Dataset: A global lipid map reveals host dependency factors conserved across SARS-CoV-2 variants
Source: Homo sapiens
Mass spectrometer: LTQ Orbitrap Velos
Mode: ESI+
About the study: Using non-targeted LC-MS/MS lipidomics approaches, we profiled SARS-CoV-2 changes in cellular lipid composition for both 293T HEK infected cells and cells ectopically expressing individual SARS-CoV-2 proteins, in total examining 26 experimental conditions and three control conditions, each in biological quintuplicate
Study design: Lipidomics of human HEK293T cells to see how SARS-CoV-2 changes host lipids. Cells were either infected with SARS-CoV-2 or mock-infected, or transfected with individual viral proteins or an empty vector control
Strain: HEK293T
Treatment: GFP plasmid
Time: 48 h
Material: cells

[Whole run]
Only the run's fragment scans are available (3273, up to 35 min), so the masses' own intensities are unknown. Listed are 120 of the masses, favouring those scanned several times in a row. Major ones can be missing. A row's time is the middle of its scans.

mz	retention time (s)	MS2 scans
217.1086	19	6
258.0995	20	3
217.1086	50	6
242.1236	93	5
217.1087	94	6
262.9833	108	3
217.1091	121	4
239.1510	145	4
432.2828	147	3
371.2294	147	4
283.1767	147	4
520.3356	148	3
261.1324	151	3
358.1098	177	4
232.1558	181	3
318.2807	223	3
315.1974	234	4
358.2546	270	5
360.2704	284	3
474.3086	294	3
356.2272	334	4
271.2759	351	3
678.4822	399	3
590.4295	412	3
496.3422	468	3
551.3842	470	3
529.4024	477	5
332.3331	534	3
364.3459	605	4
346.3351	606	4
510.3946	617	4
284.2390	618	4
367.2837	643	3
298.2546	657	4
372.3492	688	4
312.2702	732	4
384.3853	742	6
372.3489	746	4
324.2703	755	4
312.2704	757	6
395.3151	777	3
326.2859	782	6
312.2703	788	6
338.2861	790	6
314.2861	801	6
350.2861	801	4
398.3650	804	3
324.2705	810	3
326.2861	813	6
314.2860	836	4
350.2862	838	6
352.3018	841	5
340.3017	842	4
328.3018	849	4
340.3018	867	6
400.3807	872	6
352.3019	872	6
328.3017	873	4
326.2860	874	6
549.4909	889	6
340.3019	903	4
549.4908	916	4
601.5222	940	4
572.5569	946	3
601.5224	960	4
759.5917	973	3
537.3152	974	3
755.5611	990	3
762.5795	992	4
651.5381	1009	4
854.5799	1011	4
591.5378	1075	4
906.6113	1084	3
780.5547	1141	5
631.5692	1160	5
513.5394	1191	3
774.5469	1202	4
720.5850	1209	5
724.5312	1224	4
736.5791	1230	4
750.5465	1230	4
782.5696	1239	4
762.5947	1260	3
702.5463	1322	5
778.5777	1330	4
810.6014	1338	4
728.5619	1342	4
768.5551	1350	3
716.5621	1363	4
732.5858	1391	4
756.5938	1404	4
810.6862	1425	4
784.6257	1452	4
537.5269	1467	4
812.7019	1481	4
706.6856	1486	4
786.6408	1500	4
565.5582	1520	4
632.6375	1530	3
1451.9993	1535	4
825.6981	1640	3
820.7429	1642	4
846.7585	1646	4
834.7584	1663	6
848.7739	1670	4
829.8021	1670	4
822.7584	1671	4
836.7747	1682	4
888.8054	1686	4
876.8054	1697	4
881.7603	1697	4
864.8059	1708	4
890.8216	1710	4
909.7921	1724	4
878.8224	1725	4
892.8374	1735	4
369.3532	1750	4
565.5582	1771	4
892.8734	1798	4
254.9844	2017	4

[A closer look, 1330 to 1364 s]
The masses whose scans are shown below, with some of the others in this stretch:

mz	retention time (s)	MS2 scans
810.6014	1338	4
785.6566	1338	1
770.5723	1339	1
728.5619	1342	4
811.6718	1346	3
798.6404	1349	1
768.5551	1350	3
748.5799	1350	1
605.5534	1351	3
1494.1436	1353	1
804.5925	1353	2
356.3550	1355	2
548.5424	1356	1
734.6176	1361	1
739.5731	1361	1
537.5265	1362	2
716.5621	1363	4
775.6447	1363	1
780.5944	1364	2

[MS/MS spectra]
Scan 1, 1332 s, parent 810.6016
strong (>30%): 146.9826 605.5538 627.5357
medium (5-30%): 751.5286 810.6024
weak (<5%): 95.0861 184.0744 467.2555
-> Ion formula C44H86NNaO8P+; adduct and structure open. This scan alone may not settle the call. Estimated probability 0.92.
Assigned peaks: 810.6024 precursor; 751.5286 C41H77NaO8P+ (loss of C3H9N); 627.5357 C39H72NaO4+ (loss of C5H14NO4P); 605.5538 C39H73O4+; 146.9826 C2H5NaO4P+

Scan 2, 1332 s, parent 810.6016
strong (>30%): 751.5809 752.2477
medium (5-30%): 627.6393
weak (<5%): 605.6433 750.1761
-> Ion formula C44H86NNaO8P+; adduct and structure open. This scan alone may not settle the call.

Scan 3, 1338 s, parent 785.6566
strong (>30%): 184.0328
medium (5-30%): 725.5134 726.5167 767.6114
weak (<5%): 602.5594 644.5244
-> Tentatively the lipid SM 40:2;O2 (C45H89N2O6P, [M+H]+). Estimated probability 0.65.

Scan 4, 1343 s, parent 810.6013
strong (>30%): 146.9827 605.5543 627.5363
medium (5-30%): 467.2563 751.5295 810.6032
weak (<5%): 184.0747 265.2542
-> Probably PC 36:1, C44H86NO8P, as [M+Na]+. This scan alone may not settle the call. Estimated probability 0.75.
Assigned peaks: 810.6032 precursor; 751.5295 C41H77NaO8P+ (loss of C3H9N); 627.5363 C39H72NaO4+ (loss of C5H14NO4P); 605.5543 C39H73O4+; 467.2563 C23H41NaO6P+; 146.9827 C2H5NaO4P+

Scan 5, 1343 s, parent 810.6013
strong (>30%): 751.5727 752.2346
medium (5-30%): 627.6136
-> Best ion formula, uncertain: C44H86NNaO8P+. This scan alone may not settle the call. Much of the strong signal is not assigned to this ion.

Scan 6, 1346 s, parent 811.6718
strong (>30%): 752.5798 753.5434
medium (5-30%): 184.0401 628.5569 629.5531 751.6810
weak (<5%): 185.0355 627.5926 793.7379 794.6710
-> Best ion formula, uncertain: C47H92N2O6P+. This scan alone may not settle the call.

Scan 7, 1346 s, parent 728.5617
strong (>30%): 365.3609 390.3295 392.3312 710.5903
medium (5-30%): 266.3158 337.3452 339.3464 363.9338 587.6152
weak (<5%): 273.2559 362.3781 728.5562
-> Best ion formula, uncertain: C41H79NO7P+.

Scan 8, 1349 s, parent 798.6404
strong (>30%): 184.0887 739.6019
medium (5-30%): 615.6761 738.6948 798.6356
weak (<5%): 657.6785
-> Probably PC O-38:3, C46H88NO7P, as [M+H]+. This scan alone may not settle the call. Estimated probability 0.76.
Assigned peaks: 798.6356 precursor; 739.6019 C44H84O6P+ (loss of C2H5NO)

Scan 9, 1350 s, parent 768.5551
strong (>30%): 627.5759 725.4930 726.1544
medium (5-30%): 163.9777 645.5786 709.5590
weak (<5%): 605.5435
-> Best ion formula, uncertain: C41H80NNaO8P+. This scan alone may not settle the call.

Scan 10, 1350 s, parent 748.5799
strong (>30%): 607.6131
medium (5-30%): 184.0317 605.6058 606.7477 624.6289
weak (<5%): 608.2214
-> Best ion formula, uncertain: C41H81NO8P+. What was isolated is the M+2 isotope of that ion.

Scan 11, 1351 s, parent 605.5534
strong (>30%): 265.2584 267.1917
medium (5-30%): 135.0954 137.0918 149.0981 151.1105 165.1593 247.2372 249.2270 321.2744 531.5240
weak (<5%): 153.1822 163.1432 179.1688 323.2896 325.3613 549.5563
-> Best ion formula, uncertain: C39H73O4+. Much of the strong signal is not assigned to this ion.

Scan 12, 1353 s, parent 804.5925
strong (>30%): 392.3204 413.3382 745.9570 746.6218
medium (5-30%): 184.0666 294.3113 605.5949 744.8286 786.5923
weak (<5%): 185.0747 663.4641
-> Ion formula C47H83NO7P+; adduct and structure open. This scan alone may not settle the call.

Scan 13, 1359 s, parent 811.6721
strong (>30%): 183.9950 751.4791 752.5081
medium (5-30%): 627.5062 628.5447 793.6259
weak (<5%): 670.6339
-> Best ion formula, uncertain: C47H92N2O6P+. This scan alone may not settle the call. Much of the strong signal is not assigned to this ion.

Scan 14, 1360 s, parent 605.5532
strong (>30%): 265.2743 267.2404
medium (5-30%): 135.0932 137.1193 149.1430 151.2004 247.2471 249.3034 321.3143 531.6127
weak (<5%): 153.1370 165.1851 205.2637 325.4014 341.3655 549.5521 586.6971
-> Best ion formula, uncertain: C39H73O4+. This scan alone may not settle the call. Much of the strong signal is not assigned to this ion.

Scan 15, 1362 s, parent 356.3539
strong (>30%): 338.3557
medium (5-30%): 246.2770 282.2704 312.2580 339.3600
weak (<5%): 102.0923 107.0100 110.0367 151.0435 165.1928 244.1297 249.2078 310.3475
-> Ion formula C22H46NO2+; adduct and structure open. This scan alone may not settle the call. Much of the strong signal is not assigned to this ion.

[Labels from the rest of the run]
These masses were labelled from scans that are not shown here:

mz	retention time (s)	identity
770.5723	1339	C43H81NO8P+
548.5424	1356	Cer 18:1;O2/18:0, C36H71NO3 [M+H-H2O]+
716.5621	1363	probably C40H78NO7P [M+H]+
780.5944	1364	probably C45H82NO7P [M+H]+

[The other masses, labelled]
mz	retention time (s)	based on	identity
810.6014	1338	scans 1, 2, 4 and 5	likely PC 36:1, C44H86NO8P [M+Na]+
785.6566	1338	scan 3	tentatively SM 40:2;O2, C45H89N2O6P [M+H]+
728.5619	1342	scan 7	tentatively C41H79NO7P+
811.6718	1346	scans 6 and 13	tentatively C47H92N2O6P+
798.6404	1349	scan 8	likely PC O-38:3, C46H88NO7P [M+H]+
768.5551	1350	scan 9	tentatively C41H80NNaO8P+
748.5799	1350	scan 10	perhaps an isotope peak of C41H81NO8P+
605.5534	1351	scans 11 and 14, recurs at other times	tentatively C39H73O4+ (the spectrum may be mixed) (perhaps background, or a peak's tail)
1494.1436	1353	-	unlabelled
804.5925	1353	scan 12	probably C47H83NO7P+
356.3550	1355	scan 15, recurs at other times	probably C22H46NO2+ (the spectrum may be mixed) (perhaps background, or a peak's tail)
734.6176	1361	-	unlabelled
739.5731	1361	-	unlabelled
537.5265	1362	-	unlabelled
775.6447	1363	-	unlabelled